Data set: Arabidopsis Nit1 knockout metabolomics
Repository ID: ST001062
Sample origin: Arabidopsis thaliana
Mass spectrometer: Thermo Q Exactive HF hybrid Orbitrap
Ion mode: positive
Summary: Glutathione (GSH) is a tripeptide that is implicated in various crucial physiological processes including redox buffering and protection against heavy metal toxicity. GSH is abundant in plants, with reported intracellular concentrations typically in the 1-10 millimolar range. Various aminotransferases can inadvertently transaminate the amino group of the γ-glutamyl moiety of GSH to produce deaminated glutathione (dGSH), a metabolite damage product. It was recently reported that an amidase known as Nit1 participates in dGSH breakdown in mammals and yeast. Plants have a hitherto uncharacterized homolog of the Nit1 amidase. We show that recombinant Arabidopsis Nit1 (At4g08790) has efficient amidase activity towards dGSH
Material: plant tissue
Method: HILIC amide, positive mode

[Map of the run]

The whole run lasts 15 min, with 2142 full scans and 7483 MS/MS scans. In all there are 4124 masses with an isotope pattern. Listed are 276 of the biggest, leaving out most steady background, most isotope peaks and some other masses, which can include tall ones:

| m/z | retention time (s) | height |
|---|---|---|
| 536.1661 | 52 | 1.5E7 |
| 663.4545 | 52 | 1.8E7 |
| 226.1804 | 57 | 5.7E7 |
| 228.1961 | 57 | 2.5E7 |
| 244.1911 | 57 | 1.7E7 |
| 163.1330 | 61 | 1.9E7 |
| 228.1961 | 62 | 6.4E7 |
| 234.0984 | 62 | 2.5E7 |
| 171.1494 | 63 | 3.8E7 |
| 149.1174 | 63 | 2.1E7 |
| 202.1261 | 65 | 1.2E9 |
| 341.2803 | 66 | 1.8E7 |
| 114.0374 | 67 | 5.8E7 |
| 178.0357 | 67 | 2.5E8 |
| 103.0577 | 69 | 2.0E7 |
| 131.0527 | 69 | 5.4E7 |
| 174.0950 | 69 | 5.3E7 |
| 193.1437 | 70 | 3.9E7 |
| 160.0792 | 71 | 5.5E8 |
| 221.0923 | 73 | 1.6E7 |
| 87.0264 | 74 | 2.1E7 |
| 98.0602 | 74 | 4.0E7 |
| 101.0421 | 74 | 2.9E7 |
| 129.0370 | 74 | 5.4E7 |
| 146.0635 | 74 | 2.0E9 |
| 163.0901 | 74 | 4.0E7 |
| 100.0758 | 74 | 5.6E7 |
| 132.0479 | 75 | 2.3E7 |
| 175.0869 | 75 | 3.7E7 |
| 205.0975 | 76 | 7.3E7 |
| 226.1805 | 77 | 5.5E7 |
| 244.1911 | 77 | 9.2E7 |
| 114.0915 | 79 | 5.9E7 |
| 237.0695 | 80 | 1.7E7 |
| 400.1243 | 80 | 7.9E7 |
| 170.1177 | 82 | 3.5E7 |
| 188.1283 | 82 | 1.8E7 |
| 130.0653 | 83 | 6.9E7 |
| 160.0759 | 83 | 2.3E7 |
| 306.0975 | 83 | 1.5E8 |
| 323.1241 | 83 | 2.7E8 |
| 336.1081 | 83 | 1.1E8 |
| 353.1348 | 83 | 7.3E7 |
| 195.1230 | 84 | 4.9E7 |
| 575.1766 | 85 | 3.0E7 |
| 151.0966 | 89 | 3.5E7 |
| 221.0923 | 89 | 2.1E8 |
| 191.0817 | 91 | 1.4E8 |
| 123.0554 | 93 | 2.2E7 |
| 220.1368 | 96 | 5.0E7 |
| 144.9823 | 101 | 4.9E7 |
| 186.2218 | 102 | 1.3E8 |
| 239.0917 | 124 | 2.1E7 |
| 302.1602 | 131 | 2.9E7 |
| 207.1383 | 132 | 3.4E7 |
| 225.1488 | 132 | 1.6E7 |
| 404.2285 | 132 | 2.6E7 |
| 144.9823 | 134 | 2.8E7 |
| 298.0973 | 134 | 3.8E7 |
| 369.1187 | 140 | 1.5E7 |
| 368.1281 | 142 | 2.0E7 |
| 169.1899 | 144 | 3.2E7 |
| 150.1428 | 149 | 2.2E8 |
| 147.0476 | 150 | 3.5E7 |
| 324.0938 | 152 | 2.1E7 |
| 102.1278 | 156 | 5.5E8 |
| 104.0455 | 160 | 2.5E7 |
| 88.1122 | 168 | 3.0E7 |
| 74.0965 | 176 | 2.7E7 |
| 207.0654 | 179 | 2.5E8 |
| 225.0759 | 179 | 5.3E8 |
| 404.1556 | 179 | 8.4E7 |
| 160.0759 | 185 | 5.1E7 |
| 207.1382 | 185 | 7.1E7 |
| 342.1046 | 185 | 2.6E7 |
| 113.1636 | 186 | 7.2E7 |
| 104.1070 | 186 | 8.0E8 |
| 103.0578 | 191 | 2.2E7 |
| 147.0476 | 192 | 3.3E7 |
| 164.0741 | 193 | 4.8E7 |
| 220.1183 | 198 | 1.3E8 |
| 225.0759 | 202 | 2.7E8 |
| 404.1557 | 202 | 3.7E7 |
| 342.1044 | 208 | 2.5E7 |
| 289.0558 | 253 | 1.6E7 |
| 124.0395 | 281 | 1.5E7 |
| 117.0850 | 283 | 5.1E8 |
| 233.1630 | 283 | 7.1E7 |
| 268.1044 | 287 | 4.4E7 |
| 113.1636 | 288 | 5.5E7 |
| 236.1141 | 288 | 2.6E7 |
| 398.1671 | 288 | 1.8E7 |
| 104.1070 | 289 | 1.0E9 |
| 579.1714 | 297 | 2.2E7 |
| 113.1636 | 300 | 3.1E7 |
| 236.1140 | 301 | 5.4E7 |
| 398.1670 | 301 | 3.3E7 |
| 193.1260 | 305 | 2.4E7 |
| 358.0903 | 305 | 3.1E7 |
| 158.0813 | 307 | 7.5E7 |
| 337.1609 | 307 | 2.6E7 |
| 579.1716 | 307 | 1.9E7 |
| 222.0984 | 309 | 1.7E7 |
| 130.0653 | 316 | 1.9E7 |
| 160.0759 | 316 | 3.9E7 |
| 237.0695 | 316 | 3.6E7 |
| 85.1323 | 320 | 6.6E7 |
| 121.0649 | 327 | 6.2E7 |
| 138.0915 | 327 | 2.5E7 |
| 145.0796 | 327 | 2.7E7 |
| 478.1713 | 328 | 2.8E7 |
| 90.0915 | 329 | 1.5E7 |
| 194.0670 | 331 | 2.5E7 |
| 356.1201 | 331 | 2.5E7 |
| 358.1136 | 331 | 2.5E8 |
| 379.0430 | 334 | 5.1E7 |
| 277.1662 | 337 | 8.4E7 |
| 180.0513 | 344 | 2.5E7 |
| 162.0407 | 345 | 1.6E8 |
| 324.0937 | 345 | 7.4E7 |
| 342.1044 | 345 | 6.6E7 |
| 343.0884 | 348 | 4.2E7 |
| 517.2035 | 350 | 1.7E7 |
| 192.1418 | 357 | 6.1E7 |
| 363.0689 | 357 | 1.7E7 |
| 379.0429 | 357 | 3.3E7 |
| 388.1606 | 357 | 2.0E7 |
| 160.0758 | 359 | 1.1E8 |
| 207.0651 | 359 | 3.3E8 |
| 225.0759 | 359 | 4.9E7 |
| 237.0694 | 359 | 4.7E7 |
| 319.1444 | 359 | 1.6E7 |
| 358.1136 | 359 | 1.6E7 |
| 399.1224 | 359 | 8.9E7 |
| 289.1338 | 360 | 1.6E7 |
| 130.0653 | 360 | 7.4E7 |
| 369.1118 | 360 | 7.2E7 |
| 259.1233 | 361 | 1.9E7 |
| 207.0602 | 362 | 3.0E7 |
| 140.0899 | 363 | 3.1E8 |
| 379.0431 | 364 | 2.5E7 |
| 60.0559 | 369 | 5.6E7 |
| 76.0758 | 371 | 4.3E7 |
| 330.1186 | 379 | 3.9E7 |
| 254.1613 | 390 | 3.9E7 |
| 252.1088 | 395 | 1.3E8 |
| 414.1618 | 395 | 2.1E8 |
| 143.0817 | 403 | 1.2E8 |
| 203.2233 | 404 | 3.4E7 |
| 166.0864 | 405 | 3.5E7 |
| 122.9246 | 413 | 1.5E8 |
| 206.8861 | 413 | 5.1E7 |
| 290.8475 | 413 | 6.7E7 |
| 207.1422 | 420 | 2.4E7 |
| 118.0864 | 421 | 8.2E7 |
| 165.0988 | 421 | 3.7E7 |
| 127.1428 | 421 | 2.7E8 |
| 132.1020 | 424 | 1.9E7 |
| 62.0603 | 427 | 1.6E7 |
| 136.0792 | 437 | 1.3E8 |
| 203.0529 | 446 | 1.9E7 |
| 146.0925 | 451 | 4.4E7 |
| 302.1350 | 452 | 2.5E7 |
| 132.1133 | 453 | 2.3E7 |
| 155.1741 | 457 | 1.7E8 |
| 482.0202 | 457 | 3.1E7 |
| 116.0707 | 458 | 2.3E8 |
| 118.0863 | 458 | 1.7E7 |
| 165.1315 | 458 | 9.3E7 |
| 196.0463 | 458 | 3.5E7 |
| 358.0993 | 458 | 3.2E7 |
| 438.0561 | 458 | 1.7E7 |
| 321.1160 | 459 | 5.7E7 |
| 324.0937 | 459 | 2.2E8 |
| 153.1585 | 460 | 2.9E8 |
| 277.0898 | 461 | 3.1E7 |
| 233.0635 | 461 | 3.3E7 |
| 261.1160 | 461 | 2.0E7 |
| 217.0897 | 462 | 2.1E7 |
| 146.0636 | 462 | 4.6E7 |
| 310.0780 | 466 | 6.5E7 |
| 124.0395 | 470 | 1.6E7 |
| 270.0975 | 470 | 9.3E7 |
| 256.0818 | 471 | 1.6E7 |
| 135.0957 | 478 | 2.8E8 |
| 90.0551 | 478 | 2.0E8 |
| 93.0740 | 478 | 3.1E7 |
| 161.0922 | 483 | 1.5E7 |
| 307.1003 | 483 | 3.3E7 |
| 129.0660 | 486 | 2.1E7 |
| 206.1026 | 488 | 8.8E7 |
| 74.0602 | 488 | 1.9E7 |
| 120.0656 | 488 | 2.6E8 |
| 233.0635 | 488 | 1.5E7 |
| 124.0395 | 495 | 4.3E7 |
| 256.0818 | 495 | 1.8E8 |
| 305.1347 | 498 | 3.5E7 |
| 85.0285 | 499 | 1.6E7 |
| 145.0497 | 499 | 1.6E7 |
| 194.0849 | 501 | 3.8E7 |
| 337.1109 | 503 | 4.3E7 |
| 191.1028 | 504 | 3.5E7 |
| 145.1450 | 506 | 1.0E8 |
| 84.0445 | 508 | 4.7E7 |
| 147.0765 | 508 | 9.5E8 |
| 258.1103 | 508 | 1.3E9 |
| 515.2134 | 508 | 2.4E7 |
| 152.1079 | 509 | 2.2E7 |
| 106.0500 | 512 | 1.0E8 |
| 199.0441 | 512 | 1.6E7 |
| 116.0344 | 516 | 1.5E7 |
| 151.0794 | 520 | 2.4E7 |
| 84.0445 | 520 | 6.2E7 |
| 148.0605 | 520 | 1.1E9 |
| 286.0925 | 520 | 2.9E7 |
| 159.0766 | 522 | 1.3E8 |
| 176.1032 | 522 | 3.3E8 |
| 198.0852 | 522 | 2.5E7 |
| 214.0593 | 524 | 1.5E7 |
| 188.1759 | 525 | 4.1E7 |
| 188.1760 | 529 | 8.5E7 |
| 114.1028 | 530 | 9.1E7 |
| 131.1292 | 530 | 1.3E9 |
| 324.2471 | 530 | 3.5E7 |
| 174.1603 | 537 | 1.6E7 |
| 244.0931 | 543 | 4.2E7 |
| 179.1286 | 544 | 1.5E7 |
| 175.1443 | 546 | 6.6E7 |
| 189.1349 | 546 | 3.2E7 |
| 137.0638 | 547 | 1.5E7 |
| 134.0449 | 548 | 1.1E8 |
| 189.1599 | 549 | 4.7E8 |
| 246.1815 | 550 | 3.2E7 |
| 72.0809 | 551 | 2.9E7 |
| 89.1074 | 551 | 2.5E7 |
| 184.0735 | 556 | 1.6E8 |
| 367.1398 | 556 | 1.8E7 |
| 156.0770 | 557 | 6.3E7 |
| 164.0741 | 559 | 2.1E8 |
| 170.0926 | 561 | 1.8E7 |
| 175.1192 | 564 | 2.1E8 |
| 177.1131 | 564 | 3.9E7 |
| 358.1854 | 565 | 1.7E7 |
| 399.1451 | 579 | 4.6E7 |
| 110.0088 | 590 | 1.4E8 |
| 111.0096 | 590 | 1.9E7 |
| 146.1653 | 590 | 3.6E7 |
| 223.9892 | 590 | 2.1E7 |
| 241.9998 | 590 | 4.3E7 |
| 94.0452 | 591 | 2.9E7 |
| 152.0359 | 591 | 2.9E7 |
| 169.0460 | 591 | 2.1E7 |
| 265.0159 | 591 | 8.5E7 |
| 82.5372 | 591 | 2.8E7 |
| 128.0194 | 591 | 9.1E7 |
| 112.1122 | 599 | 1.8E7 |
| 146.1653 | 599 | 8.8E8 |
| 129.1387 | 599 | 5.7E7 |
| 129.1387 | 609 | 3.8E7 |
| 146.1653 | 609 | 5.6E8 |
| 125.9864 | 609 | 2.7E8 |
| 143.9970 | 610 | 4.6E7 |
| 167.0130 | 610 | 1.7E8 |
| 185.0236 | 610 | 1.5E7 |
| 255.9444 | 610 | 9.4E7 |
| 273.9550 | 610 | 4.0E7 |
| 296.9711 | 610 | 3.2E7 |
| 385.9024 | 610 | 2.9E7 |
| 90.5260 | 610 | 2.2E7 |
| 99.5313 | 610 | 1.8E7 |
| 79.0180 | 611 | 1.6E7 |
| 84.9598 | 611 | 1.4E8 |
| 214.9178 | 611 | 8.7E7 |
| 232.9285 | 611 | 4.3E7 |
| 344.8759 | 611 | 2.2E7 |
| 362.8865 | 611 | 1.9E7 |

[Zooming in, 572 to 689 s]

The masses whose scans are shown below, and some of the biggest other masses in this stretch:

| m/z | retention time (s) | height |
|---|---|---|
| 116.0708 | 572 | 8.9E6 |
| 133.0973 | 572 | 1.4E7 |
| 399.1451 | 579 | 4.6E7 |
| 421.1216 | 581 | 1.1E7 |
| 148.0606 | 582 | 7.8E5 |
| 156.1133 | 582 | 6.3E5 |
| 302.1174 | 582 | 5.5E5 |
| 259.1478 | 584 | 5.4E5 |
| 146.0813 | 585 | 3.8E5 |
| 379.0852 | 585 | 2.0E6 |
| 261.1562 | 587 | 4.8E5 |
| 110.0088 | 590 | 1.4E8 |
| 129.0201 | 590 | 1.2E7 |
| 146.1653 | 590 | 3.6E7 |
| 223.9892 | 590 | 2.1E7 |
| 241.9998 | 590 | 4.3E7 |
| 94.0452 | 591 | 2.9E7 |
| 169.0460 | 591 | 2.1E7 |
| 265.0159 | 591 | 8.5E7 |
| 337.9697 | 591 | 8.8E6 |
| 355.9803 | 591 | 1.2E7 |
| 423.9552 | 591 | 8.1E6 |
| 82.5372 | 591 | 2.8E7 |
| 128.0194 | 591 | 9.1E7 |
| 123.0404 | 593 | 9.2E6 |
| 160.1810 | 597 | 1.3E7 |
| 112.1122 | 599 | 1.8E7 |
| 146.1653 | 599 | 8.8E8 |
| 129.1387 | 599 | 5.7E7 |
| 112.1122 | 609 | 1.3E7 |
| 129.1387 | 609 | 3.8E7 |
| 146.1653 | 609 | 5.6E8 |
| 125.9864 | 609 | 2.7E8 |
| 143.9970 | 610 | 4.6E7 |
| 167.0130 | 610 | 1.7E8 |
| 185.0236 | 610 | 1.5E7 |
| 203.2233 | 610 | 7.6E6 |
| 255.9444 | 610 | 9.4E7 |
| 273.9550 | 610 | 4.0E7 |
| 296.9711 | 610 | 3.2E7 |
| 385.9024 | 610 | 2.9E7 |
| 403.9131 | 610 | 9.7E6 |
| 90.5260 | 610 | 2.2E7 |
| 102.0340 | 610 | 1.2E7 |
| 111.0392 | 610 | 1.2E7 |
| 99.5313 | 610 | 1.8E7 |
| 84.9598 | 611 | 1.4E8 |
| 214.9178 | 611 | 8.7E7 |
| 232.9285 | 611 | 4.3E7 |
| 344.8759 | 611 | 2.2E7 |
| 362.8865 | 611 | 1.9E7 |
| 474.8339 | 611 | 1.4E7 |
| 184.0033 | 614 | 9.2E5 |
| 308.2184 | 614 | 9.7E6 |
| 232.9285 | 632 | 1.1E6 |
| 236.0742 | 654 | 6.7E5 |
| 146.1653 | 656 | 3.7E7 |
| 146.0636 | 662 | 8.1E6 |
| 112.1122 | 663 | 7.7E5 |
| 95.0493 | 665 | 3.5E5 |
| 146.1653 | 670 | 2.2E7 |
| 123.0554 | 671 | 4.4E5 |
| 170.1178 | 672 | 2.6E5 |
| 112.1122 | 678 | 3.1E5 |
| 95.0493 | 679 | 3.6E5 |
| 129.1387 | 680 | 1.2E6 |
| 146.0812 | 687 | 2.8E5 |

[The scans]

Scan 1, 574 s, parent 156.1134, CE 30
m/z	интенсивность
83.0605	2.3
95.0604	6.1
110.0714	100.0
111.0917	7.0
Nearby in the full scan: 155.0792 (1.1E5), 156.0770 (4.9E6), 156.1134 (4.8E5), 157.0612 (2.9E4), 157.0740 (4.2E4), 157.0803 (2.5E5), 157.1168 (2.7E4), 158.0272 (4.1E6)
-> Ion C7H14N3O+, likely [M+H]+ of C7H13N3O; structure open. Estimated probability 0.89. The spectrum may be mixed.
Peaks:
  95.0604 = C5H7N2+
  110.0714 = C5H8N3+
  111.0917 = C6H11N2+

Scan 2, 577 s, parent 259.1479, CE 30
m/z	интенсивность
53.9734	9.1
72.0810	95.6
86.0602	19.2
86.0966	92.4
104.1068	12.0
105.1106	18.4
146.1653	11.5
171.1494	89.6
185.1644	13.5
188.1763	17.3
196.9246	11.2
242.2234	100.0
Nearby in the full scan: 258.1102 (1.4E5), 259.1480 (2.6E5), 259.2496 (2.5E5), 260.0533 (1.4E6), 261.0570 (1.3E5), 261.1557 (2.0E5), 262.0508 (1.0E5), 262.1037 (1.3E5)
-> Best ion formula, uncertain: C12H23N2O2S+. This scan alone may not settle the call. Estimated probability 0.70.
Peaks:
  72.0810 = C4H10N+
  86.0602 = C4H8NO+
  86.0966 = C5H12N+
  104.1068 = C5H14NO+
  171.1494 = C9H19N2O+
  185.1644 = C10H21N2O+

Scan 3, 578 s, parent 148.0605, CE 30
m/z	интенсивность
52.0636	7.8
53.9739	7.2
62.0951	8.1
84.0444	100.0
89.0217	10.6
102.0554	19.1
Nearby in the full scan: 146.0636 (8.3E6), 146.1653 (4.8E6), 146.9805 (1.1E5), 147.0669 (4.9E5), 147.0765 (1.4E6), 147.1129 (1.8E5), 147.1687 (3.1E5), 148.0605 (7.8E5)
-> [M+H]+ of C5H9NO4, probably glutamic acid, NC(CCC(=O)O)C(=O)O. Estimated probability 0.87. Likely class: Carboxylic acids and derivatives. This scan alone may not settle the call.
Ranked candidates for C5H9NO4 [M+H]+:
  glutamic acid, NC(CCC(=O)O)C(=O)O (0.87)
  other (0.13)
Peaks:
  84.0444 = C4H6NO+
  102.0554 = C4H8NO2+

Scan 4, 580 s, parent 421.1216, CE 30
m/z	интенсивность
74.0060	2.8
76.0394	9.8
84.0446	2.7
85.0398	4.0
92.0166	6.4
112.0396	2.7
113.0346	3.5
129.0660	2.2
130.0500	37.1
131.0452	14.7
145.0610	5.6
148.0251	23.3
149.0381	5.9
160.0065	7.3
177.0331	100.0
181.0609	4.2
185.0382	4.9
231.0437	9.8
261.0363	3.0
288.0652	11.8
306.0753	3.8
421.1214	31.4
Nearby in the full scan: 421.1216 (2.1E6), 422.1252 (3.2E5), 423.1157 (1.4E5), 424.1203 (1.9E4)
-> By mass alone: 145.0610 C5H9N2O3+, 130.0500 C5H8NO3+, 76.0394 C2H6NO2+. Formula candidates: C15H25N4O6S2+, score 0.47. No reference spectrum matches.

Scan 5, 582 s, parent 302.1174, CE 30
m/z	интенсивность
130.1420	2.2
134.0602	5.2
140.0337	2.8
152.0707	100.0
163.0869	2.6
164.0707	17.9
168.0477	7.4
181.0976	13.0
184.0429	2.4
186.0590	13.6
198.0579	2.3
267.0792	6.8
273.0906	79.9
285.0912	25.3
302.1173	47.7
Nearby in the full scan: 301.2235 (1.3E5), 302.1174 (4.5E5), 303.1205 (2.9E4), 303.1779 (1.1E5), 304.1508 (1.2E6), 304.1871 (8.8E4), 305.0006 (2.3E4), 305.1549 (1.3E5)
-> Ion C12H20N3O4S+, likely [M+H]+ of C12H19N3O4S; structure open. Estimated probability 0.96. Likely class: Pyridines and derivatives.
Peaks:
  134.0602 = C8H8NO+
  152.0707 = C8H10NO2+
  164.0707 = C9H10NO2+
  168.0477 = C8H10NOS+
  181.0976 = C9H13N2O2+
  186.0590 = C8H12NO2S+
  267.0792 = C12H15N2O3S+
  273.0906 = C11H17N2O4S+
  285.0912 = C12H17N2O4S+
  302.1173 = precursor

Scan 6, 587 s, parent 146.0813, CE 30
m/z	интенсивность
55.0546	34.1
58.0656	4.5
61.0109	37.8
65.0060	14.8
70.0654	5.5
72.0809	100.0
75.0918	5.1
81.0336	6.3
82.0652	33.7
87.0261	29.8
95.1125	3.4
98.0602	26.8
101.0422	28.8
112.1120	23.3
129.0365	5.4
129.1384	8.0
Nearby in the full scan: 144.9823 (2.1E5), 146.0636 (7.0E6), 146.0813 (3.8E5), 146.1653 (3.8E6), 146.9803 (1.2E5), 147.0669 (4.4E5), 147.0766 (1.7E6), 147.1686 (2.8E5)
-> Ion C6H12NO3+, likely [M+H]+ of C6H11NO3; structure open. Estimated probability 0.82. Likely class: Carboxylic acids and derivatives. This scan alone may not settle the call. The spectrum may be mixed.
Ranked candidates for C6H11NO3 [M+H]+:
  2-formamido-3-methylbutanoic acid, CC(C)C(NC=O)C(=O)O (0.06)
  3-amino-4-methyl-2-oxopentanoic acid, CC(C)C(N)C(=O)C(=O)O (0.04)
  N-Isobutyrylglycine, CC(C)C(=O)NCC(=O)O (0.04)
  other (0.86)
Peaks:
  55.0546 = C4H7+
  58.0656 = C3H8N+
  70.0654 = C4H8N+
  72.0809 = C4H10N+
  81.0336 = C5H5O+
  82.0652 = C5H8N+
  98.0602 = C5H8NO+

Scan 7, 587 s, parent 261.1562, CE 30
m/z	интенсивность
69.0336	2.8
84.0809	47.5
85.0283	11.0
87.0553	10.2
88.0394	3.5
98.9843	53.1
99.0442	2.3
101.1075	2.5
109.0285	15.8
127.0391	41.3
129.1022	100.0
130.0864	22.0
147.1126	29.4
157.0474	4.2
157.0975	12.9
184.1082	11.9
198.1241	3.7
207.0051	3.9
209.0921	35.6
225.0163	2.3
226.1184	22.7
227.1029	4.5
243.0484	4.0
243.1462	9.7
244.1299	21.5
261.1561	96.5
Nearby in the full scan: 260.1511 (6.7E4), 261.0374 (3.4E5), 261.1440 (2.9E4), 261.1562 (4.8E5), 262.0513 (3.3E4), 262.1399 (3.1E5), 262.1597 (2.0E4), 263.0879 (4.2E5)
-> Ion C10H21N4O4+, likely [M+H]+ of C10H20N4O4; structure open. Estimated probability 0.98. Likely class: Carboxylic acids and derivatives.
Ranked candidates for C10H20N4O4 [M+H]+:
  Asparaginyl-Lysine, NCCCCC(NC(=O)C(N)CC(N)=O)C(=O)O (0.50)
  Lys-Asn, NCCCCC(N)C(=O)NC(CC(N)=O)C(=O)O (0.05)
  other (0.45)
Peaks:
  84.0809 = C5H10N+
  85.0283 = C4H5O2+
  87.0553 = C3H7N2O+
  109.0285 = C6H5O2+
  127.0391 = C6H7O3+
  129.1022 = C6H13N2O+
  130.0864 = C6H12NO2+
  147.1126 = C6H15N2O2+
  157.0975 = C7H13N2O2+
  184.1082 = C8H14N3O2+
  226.1184 = C10H16N3O3+
  243.1462 = C10H19N4O3+
  244.1299 = C10H18N3O4+
  261.1561 = precursor

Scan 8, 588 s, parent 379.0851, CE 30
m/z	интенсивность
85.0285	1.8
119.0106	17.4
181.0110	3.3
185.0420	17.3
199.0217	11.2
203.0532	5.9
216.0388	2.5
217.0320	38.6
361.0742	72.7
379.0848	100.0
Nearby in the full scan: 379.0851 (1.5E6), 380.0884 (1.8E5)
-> Ion C12H20NaO12+, likely [M+Na]+ of C12H20O12; structure open. Estimated probability 0.97.
Peaks:
  119.0106 = C5H4NaO2+
  181.0110 = C6H6NaO5+
  185.0420 = C6H10NaO5+
  199.0217 = C6H8NaO6+
  203.0532 = C6H12NaO6+
  217.0320 = C6H10NaO7+
  361.0742 = C12H18NaO11+
  379.0848 = precursor

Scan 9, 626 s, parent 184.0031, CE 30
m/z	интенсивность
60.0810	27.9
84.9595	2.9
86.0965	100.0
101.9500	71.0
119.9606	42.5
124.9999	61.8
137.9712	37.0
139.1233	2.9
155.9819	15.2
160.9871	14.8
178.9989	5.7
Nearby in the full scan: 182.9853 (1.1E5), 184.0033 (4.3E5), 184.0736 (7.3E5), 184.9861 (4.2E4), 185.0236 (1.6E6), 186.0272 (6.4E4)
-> No formula scored well. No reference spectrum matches. The spectrum may be mixed.

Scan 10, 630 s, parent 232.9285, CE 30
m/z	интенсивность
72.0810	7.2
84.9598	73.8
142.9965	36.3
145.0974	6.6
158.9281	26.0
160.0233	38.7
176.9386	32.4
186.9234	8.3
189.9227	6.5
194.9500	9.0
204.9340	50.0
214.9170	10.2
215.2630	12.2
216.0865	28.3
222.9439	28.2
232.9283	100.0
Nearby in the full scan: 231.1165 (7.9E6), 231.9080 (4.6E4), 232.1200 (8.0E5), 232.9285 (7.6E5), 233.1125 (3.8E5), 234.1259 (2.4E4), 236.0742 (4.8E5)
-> Likely inorganic or metal-containing ion. This scan alone may not settle the call. Estimated probability 0.78.

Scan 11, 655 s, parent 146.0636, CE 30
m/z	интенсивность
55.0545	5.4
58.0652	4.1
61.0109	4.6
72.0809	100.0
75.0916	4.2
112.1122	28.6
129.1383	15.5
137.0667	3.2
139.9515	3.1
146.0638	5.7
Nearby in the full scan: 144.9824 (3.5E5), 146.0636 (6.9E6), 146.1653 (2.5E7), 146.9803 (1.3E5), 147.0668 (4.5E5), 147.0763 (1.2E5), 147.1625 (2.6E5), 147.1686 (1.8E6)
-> Ion C6H12NOS+, likely [M+H]+ of C6H11NOS; structure open. Estimated probability 0.91.
Ranked candidates for C6H11NOS [M+H]+:
  2-propan-2-yl-1,3-thiazolidin-4-one, CC(C)C1NC(=O)CS1 (0.12)
  6,6-dimethylthiomorpholin-3-one, CC1(C)CNC(=O)CS1 (0.05)
  2-propyl-1,3-thiazolidin-4-one, CCCC1NC(=O)CS1 (0.04)
  other (0.79)
Peaks:
  55.0545 = C4H7+
  58.0652 = C3H8N+
  61.0109 = C2H5S+
  72.0809 = C4H10N+
  146.0638 = precursor

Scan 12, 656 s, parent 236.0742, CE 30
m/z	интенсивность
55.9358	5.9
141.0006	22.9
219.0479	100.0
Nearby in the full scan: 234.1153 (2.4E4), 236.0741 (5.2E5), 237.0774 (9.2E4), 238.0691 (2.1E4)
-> The ion is C12H14NO2S+. Estimated probability 1.00.
Peaks:
  141.0006 = C6H5O2S+
  219.0479 = C12H11O2S+

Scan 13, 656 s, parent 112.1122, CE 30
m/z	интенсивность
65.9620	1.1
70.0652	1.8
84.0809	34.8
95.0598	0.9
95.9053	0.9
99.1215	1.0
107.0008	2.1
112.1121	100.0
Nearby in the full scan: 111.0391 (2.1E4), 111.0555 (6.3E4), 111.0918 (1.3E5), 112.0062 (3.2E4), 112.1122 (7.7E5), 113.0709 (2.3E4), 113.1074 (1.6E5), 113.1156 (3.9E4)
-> The ion is C7H14N+. Possibly formed in the source. Estimated probability 1.00.
Peaks:
  70.0652 = C4H8N+
  84.0809 = C5H10N+
  112.1121 = precursor

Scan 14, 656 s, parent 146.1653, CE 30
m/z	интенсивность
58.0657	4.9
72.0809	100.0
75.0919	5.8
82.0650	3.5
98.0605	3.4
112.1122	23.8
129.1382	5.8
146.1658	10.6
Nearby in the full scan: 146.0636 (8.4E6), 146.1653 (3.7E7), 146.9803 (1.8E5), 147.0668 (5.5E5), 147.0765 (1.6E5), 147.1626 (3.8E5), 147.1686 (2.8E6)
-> Putatively spermidine (C7H19N3, [M+H]+): NCCCCNCCCN. (Organic nitrogen compounds > Organonitrogen compounds).
Peaks:
  58.0657 = C3H8N+
  72.0809 = C4H10N+ (piece *CCCCN)
  75.0919 = C3H11N2+
  129.1382 = C7H17N2+
  146.1658 = precursor

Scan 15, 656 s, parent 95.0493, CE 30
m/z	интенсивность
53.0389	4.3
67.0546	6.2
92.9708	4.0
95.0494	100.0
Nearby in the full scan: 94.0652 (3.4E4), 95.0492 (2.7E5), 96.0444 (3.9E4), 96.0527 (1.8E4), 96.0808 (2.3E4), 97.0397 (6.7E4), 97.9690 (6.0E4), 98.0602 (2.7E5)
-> The ion is C6H7O+. Possibly formed in the source. Estimated probability 1.00.
Peaks:
  53.0389 = C4H5+
  67.0546 = C5H7+
  95.0494 = precursor

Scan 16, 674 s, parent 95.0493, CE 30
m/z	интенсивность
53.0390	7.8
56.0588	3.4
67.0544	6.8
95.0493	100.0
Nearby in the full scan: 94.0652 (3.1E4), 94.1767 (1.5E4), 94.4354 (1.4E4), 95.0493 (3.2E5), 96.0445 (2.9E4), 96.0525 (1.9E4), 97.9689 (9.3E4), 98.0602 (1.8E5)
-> The ion is C6H7O+. Possibly formed in the source. Estimated probability 0.98.
Peaks:
  53.0390 = C4H5+
  67.0544 = C5H7+
  95.0493 = precursor

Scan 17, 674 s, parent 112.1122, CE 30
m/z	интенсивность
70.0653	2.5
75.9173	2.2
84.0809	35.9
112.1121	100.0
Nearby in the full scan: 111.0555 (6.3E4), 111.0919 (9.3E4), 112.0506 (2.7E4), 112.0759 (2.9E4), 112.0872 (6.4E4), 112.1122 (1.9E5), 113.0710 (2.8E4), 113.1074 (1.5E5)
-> The ion is C7H14N+. Estimated probability 1.00.
Peaks:
  70.0653 = C4H8N+
  84.0809 = C5H10N+
  112.1121 = precursor

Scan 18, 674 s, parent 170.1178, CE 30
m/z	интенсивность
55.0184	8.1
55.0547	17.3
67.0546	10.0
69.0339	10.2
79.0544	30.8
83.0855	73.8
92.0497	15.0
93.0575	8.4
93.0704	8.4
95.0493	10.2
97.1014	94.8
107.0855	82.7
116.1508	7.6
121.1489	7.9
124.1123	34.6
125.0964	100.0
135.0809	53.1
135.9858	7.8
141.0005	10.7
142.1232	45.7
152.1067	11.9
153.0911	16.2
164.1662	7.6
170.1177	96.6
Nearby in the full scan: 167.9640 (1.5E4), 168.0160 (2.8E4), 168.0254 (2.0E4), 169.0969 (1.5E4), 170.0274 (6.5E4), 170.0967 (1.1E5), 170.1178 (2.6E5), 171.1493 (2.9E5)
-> The ion is C9H16NO2+. Estimated probability 1.00.
Ranked candidates for C9H17NO3 [M+H-H2O]+:
  9-amino-9-oxononanoic acid, NC(=O)CCCCCCCC(=O)O (0.10)
  other (0.90)
Peaks:
  55.0184 = C3H3O+
  55.0547 = C4H7+
  67.0546 = C5H7+
  69.0339 = C4H5O+
  79.0544 = C6H7+
  83.0855 = C6H11+
  92.0497 = C6H6N+
  93.0704 = C7H9+
  95.0493 = C6H7O+
  97.1014 = C7H13+
  107.0855 = C8H11+
  124.1123 = C8H14N+
  125.0964 = C8H13O+
  135.0809 = C9H11O+
  142.1232 = C8H16NO+
  152.1067 = C9H14NO+
  153.0911 = C9H13O2+
  170.1177 = precursor

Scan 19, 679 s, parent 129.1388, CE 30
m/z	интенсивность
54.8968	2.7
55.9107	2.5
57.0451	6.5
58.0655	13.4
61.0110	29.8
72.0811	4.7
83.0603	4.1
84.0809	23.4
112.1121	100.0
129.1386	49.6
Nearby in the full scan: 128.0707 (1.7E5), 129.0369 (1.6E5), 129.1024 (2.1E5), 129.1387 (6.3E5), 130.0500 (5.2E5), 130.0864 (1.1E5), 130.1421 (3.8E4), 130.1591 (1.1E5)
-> Ion C7H17N2+, likely [M+H]+ of C7H16N2; structure open. Estimated probability 0.93. Likely class: Organonitrogen compounds.
Ranked candidates for C7H16N2 [M+H]+:
  3-pyrrolidin-1-ylpropan-1-amine, NCCCN1CCCC1 (0.23)
  other (0.77)
Peaks:
  57.0451 = C2H5N2+
  58.0655 = C3H8N+
  72.0811 = C4H10N+
  84.0809 = C5H10N+
  112.1121 = C7H14N+
  129.1386 = precursor

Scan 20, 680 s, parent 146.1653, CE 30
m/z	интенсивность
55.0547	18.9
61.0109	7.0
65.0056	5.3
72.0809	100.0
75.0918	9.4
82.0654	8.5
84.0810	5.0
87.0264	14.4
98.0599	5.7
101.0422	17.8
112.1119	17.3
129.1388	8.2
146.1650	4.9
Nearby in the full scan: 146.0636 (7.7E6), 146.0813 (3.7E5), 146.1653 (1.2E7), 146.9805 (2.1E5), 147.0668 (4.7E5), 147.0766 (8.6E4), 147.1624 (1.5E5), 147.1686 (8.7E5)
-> Putatively spermidine (C7H19N3, [M+H]+): NCCCCNCCCN. Compound class: Organic nitrogen compounds > Organonitrogen compounds.
Peaks:
  55.0547 = C4H7+
  72.0809 = C4H10N+ (piece *CCCCN)
  75.0918 = C3H11N2+
  129.1388 = C7H17N2+
  146.1650 = precursor

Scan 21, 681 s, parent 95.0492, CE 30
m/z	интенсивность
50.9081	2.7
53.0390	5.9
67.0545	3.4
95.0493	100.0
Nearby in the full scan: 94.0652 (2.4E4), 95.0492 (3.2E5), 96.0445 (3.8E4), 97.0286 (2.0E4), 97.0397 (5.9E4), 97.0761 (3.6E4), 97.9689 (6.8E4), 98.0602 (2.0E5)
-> The ion is C6H7O+. Possibly formed in the source. Estimated probability 1.00.
Peaks:
  53.0390 = C4H5+
  67.0545 = C5H7+
  95.0493 = precursor

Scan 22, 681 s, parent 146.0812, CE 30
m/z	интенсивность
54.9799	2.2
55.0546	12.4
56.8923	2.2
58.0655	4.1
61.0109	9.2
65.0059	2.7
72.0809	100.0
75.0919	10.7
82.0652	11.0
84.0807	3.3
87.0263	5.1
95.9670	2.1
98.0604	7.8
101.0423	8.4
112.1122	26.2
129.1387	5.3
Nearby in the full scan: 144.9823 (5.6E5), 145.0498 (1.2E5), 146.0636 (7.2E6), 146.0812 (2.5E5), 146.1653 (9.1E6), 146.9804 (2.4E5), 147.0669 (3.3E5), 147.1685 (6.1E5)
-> Ion C6H12NO3+, likely [M+H]+ of C6H11NO3; structure open. Estimated probability 0.94. Likely class: Carboxylic acids and derivatives.
Peaks:
  55.0546 = C4H7+
  58.0655 = C3H8N+
  72.0809 = C4H10N+
  82.0652 = C5H8N+
  98.0604 = C5H8NO+

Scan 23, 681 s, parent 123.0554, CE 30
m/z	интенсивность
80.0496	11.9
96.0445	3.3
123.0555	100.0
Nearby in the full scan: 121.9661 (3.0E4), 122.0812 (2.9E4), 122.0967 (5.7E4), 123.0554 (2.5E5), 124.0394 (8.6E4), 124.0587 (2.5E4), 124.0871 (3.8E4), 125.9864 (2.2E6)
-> Nicotinamide, NC(=O)c1cccnc1; C6H6N2O, [M+H]+. No standard was run. Estimated probability 0.93. Likely class: Pyridines and derivatives.
Ranked candidates for C6H6N2O [M+H]+:
  Nicotinamide, NC(=O)c1cccnc1 (0.93)
  Isonicotinamide, NC(=O)c1ccncc1 (0.04)
  other (0.03)
Peaks:
  80.0496 = C5H6N+
  96.0445 = C5H6NO+
  123.0555 = precursor

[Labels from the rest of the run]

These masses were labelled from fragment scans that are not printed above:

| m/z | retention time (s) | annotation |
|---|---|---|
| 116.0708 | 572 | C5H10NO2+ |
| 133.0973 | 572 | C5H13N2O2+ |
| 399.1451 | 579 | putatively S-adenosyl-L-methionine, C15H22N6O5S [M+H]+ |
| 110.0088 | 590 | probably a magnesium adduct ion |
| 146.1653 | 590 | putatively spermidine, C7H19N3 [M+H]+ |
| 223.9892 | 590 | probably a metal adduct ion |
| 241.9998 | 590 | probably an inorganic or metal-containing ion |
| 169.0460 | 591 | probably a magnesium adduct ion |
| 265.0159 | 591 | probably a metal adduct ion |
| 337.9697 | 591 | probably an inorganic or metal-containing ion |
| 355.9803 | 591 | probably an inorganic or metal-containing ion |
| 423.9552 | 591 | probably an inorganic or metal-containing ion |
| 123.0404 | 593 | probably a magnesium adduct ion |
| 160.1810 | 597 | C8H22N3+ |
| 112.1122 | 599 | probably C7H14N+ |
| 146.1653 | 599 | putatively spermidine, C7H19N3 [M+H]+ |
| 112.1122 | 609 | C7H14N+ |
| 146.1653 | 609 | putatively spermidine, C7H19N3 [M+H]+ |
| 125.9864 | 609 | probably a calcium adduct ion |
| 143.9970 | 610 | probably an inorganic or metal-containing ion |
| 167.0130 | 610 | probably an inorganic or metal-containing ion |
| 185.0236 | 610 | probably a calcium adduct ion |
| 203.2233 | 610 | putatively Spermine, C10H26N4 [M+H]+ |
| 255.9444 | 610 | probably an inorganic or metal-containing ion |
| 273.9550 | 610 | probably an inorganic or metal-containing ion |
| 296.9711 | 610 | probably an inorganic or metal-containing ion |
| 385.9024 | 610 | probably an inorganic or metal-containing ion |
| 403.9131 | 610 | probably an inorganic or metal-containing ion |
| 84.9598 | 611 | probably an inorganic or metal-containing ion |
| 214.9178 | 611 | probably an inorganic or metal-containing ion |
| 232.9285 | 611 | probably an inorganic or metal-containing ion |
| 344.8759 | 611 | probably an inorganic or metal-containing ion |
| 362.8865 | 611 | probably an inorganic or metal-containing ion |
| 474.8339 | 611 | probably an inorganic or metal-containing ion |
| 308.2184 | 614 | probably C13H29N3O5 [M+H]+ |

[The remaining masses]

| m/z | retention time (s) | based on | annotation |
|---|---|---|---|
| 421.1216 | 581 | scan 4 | not assigned |
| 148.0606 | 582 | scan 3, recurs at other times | likely glutamic acid, C5H9NO4 [M+H]+ (perhaps background, or a peak's tail) |
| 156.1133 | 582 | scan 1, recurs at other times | probably C7H13N3O [M+H]+ (the spectrum may be mixed) (perhaps background, or a peak's tail) |
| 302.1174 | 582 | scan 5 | probably C12H19N3O4S [M+H]+ |
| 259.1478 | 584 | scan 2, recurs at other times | tentatively C12H23N2O2S+ (perhaps background, or a peak's tail) |
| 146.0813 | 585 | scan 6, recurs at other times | probably C6H11NO3 [M+H]+ (the spectrum may be mixed) (perhaps background, or a peak's tail) |
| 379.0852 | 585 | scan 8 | probably C12H20O12 [M+Na]+ |
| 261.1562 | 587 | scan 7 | probably C10H20N4O4 [M+H]+ |
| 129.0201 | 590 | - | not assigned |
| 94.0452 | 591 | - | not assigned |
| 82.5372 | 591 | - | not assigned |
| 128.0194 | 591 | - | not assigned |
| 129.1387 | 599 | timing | probably [M+H-NH3]+ of the molecule that gives 146.1653 (putatively spermidine) |
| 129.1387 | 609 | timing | probably [M+H-NH3]+ of the molecule that gives 146.1653 (putatively spermidine) |
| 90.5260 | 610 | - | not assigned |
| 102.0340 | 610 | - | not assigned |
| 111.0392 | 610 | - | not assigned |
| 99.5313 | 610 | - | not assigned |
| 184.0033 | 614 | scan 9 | not assigned |
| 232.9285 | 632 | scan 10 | probably an inorganic or metal-containing ion |
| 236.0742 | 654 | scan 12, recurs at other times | C12H14NO2S+ (perhaps background, or a peak's tail) |
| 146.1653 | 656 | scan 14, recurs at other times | putatively spermidine, C7H19N3 [M+H]+ (perhaps background, or a peak's tail) |
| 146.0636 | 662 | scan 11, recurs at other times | probably C6H11NOS [M+H]+ (perhaps background, or a peak's tail) |
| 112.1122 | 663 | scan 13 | C7H14N+ |
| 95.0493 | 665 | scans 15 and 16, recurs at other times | C6H7O+ (perhaps background, or a peak's tail) |
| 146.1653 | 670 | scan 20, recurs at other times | putatively spermidine, C7H19N3 [M+H]+ (perhaps background, or a peak's tail) |
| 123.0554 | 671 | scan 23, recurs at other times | Nicotinamide, C6H6N2O [M+H]+ (perhaps background, or a peak's tail) |
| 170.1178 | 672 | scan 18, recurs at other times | C9H16NO2+ (perhaps background, or a peak's tail) |
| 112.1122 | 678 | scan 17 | C7H14N+ |
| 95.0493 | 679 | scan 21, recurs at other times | C6H7O+ (perhaps background, or a peak's tail) |
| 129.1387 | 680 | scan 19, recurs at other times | probably C7H16N2 [M+H]+ (perhaps background, or a peak's tail) |
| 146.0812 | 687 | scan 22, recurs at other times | probably C6H11NO3 [M+H]+ (perhaps background, or a peak's tail) |

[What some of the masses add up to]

- At 599 s, 2 masses probably come from one molecule, putatively spermidine (C7H19N3): 146.1653 [M+H]+ and 129.1387 [M+H-NH3]+.
- At 609 s, 2 masses probably come from one molecule, putatively spermidine (C7H19N3): 146.1653 [M+H]+ and 129.1387 [M+H-NH3]+.